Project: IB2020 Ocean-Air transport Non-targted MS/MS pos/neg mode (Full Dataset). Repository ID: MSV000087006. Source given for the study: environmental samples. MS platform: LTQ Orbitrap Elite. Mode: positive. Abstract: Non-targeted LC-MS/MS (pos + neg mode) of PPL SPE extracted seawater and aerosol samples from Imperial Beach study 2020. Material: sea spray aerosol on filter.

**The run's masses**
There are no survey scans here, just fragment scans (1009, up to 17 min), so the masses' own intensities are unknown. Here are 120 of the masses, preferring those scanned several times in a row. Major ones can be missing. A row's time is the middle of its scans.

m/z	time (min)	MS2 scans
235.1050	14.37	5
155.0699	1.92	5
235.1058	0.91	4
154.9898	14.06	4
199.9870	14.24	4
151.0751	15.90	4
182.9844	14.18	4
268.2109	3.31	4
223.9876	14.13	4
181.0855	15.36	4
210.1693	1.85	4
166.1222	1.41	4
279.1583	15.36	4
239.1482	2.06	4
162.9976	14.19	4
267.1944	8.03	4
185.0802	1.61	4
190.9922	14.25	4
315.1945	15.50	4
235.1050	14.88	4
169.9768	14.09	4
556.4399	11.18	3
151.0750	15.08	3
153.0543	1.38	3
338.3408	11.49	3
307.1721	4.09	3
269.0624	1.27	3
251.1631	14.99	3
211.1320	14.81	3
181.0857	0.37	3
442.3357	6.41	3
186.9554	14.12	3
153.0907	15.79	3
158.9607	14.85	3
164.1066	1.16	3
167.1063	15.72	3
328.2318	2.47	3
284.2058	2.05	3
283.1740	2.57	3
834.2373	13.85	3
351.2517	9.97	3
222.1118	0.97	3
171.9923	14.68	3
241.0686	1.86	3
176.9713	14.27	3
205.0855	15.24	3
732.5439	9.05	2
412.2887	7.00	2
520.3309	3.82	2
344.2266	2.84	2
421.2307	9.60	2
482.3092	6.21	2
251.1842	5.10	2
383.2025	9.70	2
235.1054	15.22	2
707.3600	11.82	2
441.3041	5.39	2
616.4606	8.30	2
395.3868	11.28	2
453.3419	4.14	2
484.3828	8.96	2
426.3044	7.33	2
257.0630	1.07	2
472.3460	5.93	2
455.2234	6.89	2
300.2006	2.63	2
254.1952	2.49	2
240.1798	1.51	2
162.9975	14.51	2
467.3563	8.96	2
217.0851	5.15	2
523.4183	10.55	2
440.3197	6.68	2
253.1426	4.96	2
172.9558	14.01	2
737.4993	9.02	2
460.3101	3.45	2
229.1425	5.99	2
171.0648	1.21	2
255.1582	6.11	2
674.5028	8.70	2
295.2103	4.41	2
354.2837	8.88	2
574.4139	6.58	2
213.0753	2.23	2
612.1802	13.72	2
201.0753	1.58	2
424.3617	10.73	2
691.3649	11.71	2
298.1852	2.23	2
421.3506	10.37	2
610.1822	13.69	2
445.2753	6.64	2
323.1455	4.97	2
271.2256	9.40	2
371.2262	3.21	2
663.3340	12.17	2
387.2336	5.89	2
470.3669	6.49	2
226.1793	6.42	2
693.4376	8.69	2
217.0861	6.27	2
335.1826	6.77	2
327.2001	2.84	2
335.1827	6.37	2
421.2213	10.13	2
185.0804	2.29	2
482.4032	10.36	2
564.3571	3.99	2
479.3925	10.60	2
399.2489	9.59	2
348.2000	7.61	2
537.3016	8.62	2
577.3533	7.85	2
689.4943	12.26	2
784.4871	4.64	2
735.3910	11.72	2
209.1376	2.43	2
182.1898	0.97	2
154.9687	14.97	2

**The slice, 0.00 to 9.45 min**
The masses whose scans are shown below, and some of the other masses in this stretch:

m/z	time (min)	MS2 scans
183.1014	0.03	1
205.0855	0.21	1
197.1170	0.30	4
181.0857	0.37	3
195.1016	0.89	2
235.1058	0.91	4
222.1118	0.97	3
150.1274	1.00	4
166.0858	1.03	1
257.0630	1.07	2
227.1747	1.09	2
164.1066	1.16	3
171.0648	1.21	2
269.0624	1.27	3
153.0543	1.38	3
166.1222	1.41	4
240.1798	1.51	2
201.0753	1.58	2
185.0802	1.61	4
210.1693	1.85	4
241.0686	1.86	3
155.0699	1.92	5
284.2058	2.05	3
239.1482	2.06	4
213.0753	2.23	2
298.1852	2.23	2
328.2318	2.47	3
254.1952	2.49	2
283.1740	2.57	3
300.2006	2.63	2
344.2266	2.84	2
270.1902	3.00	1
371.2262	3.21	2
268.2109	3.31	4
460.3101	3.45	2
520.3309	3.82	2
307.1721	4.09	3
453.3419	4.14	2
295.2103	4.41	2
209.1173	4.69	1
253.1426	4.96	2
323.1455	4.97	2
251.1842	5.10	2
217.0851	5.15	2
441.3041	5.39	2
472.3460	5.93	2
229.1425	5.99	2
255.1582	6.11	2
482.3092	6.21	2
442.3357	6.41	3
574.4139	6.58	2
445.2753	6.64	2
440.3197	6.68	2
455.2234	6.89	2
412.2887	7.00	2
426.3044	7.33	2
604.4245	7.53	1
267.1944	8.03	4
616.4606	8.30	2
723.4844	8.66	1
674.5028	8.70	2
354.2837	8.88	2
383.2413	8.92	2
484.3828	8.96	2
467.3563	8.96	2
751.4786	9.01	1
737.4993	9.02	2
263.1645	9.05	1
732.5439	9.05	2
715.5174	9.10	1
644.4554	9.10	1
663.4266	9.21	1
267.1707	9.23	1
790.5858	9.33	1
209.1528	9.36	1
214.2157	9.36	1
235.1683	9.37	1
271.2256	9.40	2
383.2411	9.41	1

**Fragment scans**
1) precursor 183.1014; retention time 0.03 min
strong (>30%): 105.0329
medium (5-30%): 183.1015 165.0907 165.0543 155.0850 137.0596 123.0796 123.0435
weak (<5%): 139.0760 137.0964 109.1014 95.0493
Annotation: C10H15O3+; most likely C10H14O3 as [M+H]+. No structure assigned.
Peak assignments: 183.1015 C10H15O3+ precursor | 165.0907 C10H13O2+ (loss of H2O) | 137.0964 C9H13O+ (loss of CH2O2) | 137.0596 C8H9O2+ (loss of C2H6O) | 123.0796 C8H11O+ (loss of C2H4O2) | 123.0435 C7H7O2+ (loss of C3H8O) | 109.1014 C8H13+ (loss of C2H2O3) | 105.0329 C7H5O+ | 95.0493 C6H7O+ (loss of C4H8O2)

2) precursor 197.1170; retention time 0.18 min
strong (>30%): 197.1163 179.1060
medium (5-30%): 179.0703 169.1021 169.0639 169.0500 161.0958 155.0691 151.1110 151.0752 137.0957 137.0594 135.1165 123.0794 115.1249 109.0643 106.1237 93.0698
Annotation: C11H17O3+; most likely C11H16O3 as [M+H]+. No structure assigned.
Possible structures for C11H16O3 [M+H]+ (probability): Loliolide, CC1(C)CC(O)CC2(C)OC(=O)C=C12, p=32% | not listed, p=68%
Peak assignments: 197.1163 C11H17O3+ precursor | 179.1060 C11H15O2+ (loss of H2O) | 161.0958 C11H13O+ (loss of 2 H2O) | 155.0691 C8H11O3+ (loss of C3H6) | 151.1110 C10H15O+ (loss of CH2O2) | 151.0752 C9H11O2+ (loss of C2H6O) | 137.0957 C9H13O+ (loss of C2H4O2) | 137.0594 C8H9O2+ (loss of C3H8O) | 135.1165 C10H15+ (loss of CH2O3) | 123.0794 C8H11O+ (loss of C3H6O2) | 109.0643 C7H9O+ (loss of C4H8O2) | 93.0698 C7H9+ (loss of C4H8O3)

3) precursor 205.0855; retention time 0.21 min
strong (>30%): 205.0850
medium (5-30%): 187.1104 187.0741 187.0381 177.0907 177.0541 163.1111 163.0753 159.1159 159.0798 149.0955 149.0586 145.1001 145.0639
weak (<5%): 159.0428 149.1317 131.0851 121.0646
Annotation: Composition C12H13O3+; not identified further.
Peak assignments: 205.0850 C12H13O3+ precursor | 187.0741 C12H11O2+ (loss of H2O) | 177.0907 C11H13O2+ (loss of CO) | 177.0541 C10H9O3+ (loss of C2H4) | 163.0753 C10H11O2+ (loss of C2H2O) | 159.0798 C11H11O+ (loss of CH2O2) | 159.0428 C10H7O2+ (loss of C2H6O) | 149.0955 C10H13O+ (loss of C2O2) | 149.0586 C9H9O2+ (loss of C3H4O) | 145.0639 C10H9O+ (loss of C2H4O2) | 131.0851 C10H11+ (loss of C2H2O3) | 121.0646 C8H9O+ (loss of C4H4O2)

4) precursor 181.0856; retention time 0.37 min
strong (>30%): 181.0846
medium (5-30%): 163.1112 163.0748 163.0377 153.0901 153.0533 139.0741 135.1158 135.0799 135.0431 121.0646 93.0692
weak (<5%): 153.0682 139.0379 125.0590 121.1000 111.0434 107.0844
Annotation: Composition C10H13O3+; not identified further.
Peak assignments: 181.0846 C10H13O3+ precursor | 163.0748 C10H11O2+ (loss of H2O) | 153.0901 C9H13O2+ (loss of CO) | 153.0533 C8H9O3+ (loss of C2H4) | 139.0741 C8H11O2+ (loss of C2H2O) | 139.0379 C7H7O3+ (loss of C3H6) | 135.0799 C9H11O+ (loss of CH2O2) | 135.0431 C8H7O2+ (loss of C2H6O) | 125.0590 C7H9O2+ (loss of C3H4O) | 121.0646 C8H9O+ (loss of C2H4O2) | 111.0434 C6H7O2+ (loss of C4H6O) | 107.0844 C8H11+ (loss of C2H2O3) | 93.0692 C7H9+ (loss of C3H4O3)

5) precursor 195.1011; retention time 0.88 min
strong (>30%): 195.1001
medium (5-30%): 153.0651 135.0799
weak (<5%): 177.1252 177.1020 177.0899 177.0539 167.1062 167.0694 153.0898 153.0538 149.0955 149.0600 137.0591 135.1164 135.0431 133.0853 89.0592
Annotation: C11H15O3+; most likely C11H14O3 as [M+H]+. No structure assigned.
Peak assignments: 195.1001 C11H15O3+ precursor | 177.0899 C11H13O2+ (loss of H2O) | 167.1062 C10H15O2+ (loss of CO) | 167.0694 C9H11O3+ (loss of C2H4) | 153.0898 C9H13O2+ (loss of C2H2O) | 153.0538 C8H9O3+ (loss of C3H6) | 149.0955 C10H13O+ (loss of CH2O2) | 137.0591 C8H9O2+ (loss of C3H6O) | 135.0799 C9H11O+ (loss of C2H4O2) | 135.0431 C8H7O2+ (loss of C3H8O)

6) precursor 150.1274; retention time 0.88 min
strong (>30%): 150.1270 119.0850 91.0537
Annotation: Composition C10H16N+; not identified further. Class: Benzene and substituted derivatives.
Peak assignments: 150.1270 C10H16N+ precursor | 119.0850 C9H11+ (loss of CH5N) | 91.0537 C7H7+ (loss of C3H9N)

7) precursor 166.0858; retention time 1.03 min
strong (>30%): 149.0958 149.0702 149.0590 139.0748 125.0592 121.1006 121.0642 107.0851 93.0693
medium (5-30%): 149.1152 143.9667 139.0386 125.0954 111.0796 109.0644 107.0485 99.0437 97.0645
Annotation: Composition C9H12NO2+; not identified further.
Peak assignments: 149.0590 C9H9O2+ (loss of NH3) | 139.0748 C8H11O2+ (loss of HCN) | 125.0592 C7H9O2+ (loss of C2H3N) | 121.0642 C8H9O+ (loss of CH3NO) | 111.0796 C7H11O+ (loss of C2HNO) | 109.0644 C7H9O+ (loss of C2H3NO) | 107.0851 C8H11+ (loss of CHNO2) | 107.0485 C7H7O+ (loss of C2H5NO) | 99.0437 C5H7O2+ (loss of C4H5N) | 97.0645 C6H9O+ (loss of C3H3NO) | 93.0693 C7H9+ (loss of C2H3NO2)

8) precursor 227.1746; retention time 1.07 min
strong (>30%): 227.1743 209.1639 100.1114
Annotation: Composition C12H23N2O2+; not identified further.
Peak assignments: 227.1743 C12H23N2O2+ precursor | 209.1639 C12H21N2O+ (loss of H2O) | 100.1114 C6H14N+ (loss of C6H9NO2)

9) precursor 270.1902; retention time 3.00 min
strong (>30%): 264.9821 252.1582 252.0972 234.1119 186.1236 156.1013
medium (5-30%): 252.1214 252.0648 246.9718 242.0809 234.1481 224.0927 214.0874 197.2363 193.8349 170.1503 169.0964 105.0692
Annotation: Composition C11H28NO6+; not identified further. A better scan would help confirm this.

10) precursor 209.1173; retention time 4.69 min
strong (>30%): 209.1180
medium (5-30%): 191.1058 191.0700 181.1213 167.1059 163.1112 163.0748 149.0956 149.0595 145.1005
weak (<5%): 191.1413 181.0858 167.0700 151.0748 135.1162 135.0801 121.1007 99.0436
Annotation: Precursor loses H2O to 191.1058, CO to 181.1213, CH2O2 to 163.1112, C2H4O2 to 149.0956. Small ions: 167.1059 C10H15O2+, 163.1112 C11H15O+, 151.0748 C9H11O2+, 149.0956 C10H13O+, 145.1005 C11H13+, 135.1162 C10H15+, 135.0801 C9H11O+, 121.1007 C9H13+, 99.0436 C5H7O2+.

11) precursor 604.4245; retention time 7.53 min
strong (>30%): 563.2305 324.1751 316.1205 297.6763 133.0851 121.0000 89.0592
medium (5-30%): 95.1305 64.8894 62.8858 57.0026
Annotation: Composition C28H62NO12+; not identified further. A better scan would help confirm this.

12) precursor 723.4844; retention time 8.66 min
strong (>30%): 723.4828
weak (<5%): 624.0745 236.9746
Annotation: Ion formula probably C35H72NaO13+. This ion alone may not settle the call.

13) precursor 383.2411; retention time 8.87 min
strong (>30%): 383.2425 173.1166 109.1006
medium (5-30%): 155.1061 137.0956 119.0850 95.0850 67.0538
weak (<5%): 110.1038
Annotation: Ion formula probably C21H35O6+. This ion alone may not settle the call.
Peak assignments: 383.2425 C21H35O6+ precursor | 173.1166 C9H17O3+ | 155.1061 C9H15O2+ | 137.0956 C9H13O+ | 119.0850 C9H11+ | 109.1006 C8H13+ | 95.0850 C7H11+ | 67.0538 C5H7+

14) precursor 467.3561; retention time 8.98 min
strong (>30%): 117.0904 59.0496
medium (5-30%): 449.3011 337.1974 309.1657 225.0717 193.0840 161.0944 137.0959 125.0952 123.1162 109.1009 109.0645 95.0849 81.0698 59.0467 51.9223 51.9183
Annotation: Ion formula probably C24H51O8+. This ion alone may not settle the call.
Peak assignments: 193.0840 C11H13O3+ | 161.0944 C11H13O+ | 137.0959 C9H13O+ | 125.0952 C8H13O+ | 123.1162 C9H15+ | 117.0904 C6H13O2+ | 109.1009 C8H13+ | 109.0645 C7H9O+ | 95.0849 C7H11+ | 81.0698 C6H9+ | 59.0496 C3H7O+

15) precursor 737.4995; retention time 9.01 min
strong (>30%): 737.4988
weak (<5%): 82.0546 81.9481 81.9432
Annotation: Composition C36H74NaO13+; not identified further. This ion alone may not settle the call.

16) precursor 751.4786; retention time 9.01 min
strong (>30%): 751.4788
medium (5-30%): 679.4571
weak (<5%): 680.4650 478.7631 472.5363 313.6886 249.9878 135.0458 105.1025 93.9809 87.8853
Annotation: Composition C44H68N2O6P+; not identified further. A better scan would help confirm this.
Peak assignments: 751.4788 C44H68N2O6P+ precursor | 680.4650 C41H65N2O4P+• | 679.4571 C41H64N2O4P+ (loss of C3H4O2) | 105.1025 C4H13N2O+

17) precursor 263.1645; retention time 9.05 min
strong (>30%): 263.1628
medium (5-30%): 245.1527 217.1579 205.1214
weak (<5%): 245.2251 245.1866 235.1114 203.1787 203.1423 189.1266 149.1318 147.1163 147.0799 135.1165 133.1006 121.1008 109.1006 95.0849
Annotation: Precursor loses H2O to 245.1527, CH2O2 to 217.1579, C2H4O2 to 203.1423. Small ions: 147.1163 C11H15+, 135.1165 C10H15+, 133.1006 C10H13+, 121.1008 C9H13+, 109.1006 C8H13+, 95.0849 C7H11+.

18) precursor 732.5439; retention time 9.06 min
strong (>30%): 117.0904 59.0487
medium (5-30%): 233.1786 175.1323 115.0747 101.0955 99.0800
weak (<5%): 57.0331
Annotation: Best structure, with high confidence: PPG (12), CC(O)COC(C)COC(C)COC(C)COC(C)COC(C)COC(C)COC(C)COC(C)COC(C)COC(C)COC(C)CO (C36H74O13, [M+NH4]+). Class: Organooxygen compounds.
Possible structures for C36H74O13 [M+NH4]+ (probability): PPG (12), CC(O)COC(C)COC(C)COC(C)COC(C)COC(C)COC(C)COC(C)COC(C)COC(C)COC(C)COC(C)CO, p=94% | not listed, p=6%
Peak assignments: 175.1323 C9H19O3+ | 117.0904 C6H13O2+ | 115.0747 C6H11O2+ | 101.0955 C6H13O+ | 99.0800 C6H11O+ | 59.0487 C3H7O+ | 57.0331 C3H5O+

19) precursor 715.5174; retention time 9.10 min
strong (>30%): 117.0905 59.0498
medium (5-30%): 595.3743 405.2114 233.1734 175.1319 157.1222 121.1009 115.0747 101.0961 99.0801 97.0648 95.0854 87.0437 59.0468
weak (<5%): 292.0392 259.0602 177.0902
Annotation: Comes out with scan 18, and the two masses fit one molecule, C36H74O13, as [M+NH4]+ there and [M+H]+ here. [M+H]+ of C36H74O13; best candidate, uncertain: PPG (12), CC(O)COC(C)COC(C)COC(C)COC(C)COC(C)COC(C)COC(C)COC(C)COC(C)COC(C)COC(C)CO. Class: Organooxygen compounds.
Possible structures for C36H74O13 [M+H]+ (probability): PPG (12), CC(O)COC(C)COC(C)COC(C)COC(C)COC(C)COC(C)COC(C)COC(C)COC(C)COC(C)COC(C)CO, p=65% | not listed, p=35%
Peak assignments: 233.1734 C12H25O4+ | 177.0902 C11H13O2+ | 175.1319 C9H19O3+ | 157.1222 C9H17O2+ | 121.1009 C9H13+ | 117.0905 C6H13O2+ | 115.0747 C6H11O2+ | 101.0961 C6H13O+ | 99.0801 C6H11O+ | 97.0648 C6H9O+ | 95.0854 C7H11+ | 87.0437 C4H7O2+ | 59.0498 C3H7O+

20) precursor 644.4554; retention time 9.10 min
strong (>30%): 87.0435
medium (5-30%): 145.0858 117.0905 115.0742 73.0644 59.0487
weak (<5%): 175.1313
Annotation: C31H66NO12+; most likely C31H62O12 as [M+NH4]+. No structure assigned.
Peak assignments: 175.1313 C9H19O3+ | 145.0858 C7H13O3+ | 117.0905 C6H13O2+ | 115.0742 C6H11O2+ | 87.0435 C4H7O2+ | 73.0644 C4H9O+ | 59.0487 C3H7O+

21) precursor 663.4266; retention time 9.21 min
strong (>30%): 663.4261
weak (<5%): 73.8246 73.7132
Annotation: Ion formula probably C32H64NaO12+. This ion alone may not settle the call.

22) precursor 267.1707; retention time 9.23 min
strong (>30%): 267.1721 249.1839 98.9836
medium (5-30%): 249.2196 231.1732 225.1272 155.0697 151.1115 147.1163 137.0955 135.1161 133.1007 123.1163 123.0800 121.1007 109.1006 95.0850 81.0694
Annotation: Ion formula probably C12H28O4P+.
Peak assignments: 267.1721 C12H28O4P+ precursor | 151.1115 C10H15O+ | 147.1163 C11H15+ | 137.0955 C9H13O+ | 135.1161 C10H15+ | 133.1007 C10H13+ | 123.1163 C9H15+ | 123.0800 C8H11O+ | 121.1007 C9H13+ | 109.1006 C8H13+ | 98.9836 H4O4P+ (loss of C12H24) | 95.0850 C7H11+ | 81.0694 C6H9+

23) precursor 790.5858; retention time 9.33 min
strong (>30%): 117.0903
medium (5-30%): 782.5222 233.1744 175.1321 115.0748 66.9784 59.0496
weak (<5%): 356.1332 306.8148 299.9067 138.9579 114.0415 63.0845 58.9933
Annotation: [M+NH4]+ of C39H80O14, probably CC(O)COC(C)COC(C)COC(C)COC(C)COC(C)COC(C)COC(C)COC(C)COC(C)COC(C)COC(C)COC(C)CO. Class: Organooxygen compounds.
Possible structures for C39H80O14 [M+NH4]+ (probability): CC(O)COC(C)COC(C)COC(C)COC(C)COC(C)COC(C)COC(C)COC(C)COC(C)COC(C)COC(C)COC(C)CO, p=73% | not listed, p=27%
Peak assignments: 233.1744 C12H25O4+ | 175.1321 C9H19O3+ | 117.0903 C6H13O2+ | 115.0748 C6H11O2+ | 59.0496 C3H7O+

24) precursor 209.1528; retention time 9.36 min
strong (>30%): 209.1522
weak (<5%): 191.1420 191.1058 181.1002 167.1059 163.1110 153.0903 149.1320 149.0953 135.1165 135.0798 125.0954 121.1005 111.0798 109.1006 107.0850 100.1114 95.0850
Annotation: Composition C13H21O2+; not identified further.
Peak assignments: 209.1522 C13H21O2+ precursor | 191.1420 C13H19O+ (loss of H2O) | 167.1059 C10H15O2+ (loss of C3H6) | 163.1110 C11H15O+ (loss of C2H6O) | 153.0903 C9H13O2+ (loss of C4H8) | 149.1320 C11H17+ (loss of C2H4O2) | 149.0953 C10H13O+ (loss of C3H8O) | 135.1165 C10H15+ (loss of C3H6O2) | 135.0798 C9H11O+ (loss of C4H10O) | 125.0954 C8H13O+ (loss of C5H8O) | 121.1005 C9H13+ (loss of C4H8O2) | 111.0798 C7H11O+ (loss of C6H10O) | 109.1006 C8H13+ (loss of C5H8O2) | 107.0850 C8H11+ (loss of C5H10O2) | 95.0850 C7H11+ (loss of C6H10O2)

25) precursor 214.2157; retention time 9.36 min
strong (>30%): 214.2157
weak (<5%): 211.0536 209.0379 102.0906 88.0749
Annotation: Composition C13H28NO+; not identified further. A better scan would help confirm this.

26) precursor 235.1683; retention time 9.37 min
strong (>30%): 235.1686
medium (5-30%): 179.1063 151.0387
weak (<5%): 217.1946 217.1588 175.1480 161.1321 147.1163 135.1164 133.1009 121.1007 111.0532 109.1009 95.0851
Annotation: C15H23O2+; most likely C15H22O2 as [M+H]+. No structure assigned.

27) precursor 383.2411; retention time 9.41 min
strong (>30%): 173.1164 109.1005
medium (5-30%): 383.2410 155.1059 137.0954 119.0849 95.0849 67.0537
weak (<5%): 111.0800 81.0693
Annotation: Ion formula probably C21H35O6+. The call may need more than this one scan.
Peak assignments: 383.2410 C21H35O6+ precursor | 173.1164 C9H17O3+ | 155.1059 C9H15O2+ | 137.0954 C9H13O+ | 119.0849 C9H11+ | 111.0800 C7H11O+ | 109.1005 C8H13+ | 95.0849 C7H11+ | 81.0693 C6H9+ | 67.0537 C5H7+

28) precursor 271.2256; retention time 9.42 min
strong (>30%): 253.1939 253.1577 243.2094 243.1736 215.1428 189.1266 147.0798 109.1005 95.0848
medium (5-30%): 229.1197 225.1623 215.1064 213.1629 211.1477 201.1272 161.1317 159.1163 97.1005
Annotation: Ion formula probably C16H31O3+. A better scan would help confirm this.

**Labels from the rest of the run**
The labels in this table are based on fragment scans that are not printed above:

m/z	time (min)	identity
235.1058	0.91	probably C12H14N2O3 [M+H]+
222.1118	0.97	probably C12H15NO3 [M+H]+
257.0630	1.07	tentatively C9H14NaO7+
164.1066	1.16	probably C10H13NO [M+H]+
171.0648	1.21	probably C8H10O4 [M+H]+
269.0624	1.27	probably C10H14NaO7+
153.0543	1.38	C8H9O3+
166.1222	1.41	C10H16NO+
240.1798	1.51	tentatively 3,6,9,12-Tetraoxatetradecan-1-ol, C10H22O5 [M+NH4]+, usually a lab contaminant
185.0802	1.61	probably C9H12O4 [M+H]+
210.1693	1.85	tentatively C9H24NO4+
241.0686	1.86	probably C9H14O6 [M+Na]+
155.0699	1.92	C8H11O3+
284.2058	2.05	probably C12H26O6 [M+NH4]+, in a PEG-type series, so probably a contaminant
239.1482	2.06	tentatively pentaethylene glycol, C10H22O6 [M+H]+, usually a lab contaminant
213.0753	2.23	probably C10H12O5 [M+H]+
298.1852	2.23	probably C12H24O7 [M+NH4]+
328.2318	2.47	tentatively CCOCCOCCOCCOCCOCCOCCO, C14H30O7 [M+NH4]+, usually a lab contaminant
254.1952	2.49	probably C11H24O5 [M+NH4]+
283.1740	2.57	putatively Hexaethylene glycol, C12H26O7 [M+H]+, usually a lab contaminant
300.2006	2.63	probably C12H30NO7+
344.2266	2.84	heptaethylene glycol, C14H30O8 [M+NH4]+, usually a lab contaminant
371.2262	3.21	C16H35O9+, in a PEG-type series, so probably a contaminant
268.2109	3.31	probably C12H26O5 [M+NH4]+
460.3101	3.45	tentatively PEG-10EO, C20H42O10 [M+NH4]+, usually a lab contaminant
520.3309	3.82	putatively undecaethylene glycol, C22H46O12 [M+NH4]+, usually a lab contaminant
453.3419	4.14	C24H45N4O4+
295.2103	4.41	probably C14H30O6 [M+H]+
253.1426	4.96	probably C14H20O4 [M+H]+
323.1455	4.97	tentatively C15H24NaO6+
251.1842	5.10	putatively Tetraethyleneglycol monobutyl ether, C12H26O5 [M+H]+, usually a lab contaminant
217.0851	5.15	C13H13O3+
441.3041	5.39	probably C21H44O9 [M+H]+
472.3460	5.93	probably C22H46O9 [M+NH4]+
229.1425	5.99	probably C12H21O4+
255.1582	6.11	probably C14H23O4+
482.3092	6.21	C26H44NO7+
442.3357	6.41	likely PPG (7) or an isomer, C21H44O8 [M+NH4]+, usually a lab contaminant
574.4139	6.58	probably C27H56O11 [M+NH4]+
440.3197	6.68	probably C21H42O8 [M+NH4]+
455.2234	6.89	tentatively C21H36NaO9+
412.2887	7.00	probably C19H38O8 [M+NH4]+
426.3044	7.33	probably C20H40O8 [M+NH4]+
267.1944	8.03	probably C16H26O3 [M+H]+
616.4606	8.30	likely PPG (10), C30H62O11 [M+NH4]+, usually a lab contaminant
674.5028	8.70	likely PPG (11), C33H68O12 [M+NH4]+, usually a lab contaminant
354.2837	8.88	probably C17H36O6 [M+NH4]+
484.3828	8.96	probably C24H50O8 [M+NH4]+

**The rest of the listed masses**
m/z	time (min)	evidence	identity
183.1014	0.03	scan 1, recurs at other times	probably C10H14O3 [M+H]+ (perhaps background, or a peak's tail)
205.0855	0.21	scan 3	C12H13O3+
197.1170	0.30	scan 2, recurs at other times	probably C11H16O3 [M+H]+ (perhaps background, or a peak's tail)
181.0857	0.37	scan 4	C10H13O3+
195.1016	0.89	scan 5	probably C11H14O3 [M+H]+
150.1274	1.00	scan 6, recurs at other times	C10H16N+ (perhaps background, or a peak's tail)
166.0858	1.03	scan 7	C9H12NO2+
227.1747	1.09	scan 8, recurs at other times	C12H23N2O2+ (perhaps background, or a peak's tail)
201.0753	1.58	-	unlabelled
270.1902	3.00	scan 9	probably C11H28NO6+
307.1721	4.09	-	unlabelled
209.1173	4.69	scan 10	unlabelled
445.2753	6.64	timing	probably [M+Na]+ of the molecule that gives 440.3197 (C21H42O8)
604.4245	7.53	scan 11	probably C28H62NO12+
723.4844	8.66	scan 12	tentatively C35H72NaO13+
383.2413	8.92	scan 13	tentatively C21H35O6+
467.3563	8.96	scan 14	tentatively C24H51O8+
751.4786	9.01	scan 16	probably C44H68N2O6P+
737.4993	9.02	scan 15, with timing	probably [M+Na]+ of the molecule that gives 732.5439 (PPG (12)), usually a lab contaminant
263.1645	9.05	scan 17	unlabelled
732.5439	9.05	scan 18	PPG (12), C36H74O13 [M+NH4]+, usually a lab contaminant
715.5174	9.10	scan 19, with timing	probably [M+H]+ of the molecule that gives 732.5439 (PPG (12)), usually a lab contaminant
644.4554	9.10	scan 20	probably C31H62O12 [M+NH4]+
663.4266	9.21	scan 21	tentatively C32H64NaO12+
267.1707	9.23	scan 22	tentatively C12H28O4P+
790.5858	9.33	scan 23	likely CC(O)COC(C)COC(C)COC(C)COC(C)COC(C)COC(C)COC(C)COC(C)COC(C)COC(C)COC(C)COC(C)CO, C39H80O14 [M+NH4]+, usually a lab contaminant
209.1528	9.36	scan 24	C13H21O2+
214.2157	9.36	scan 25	probably C13H28NO+
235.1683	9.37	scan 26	probably C15H22O2 [M+H]+
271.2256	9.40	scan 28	tentatively C16H31O3+
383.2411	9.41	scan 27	tentatively C21H35O6+

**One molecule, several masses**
- At 6.68 min, 2 masses probably come from one molecule, C21H42O8: 440.3197 [M+NH4]+ and 445.2753 [M+Na]+.
- At 9.05 min, 3 masses probably come from one molecule, PPG (12) (C36H74O13), usually a lab contaminant: 732.5439 [M+NH4]+, 715.5174 [M+H]+ and 737.4993 [M+Na]+.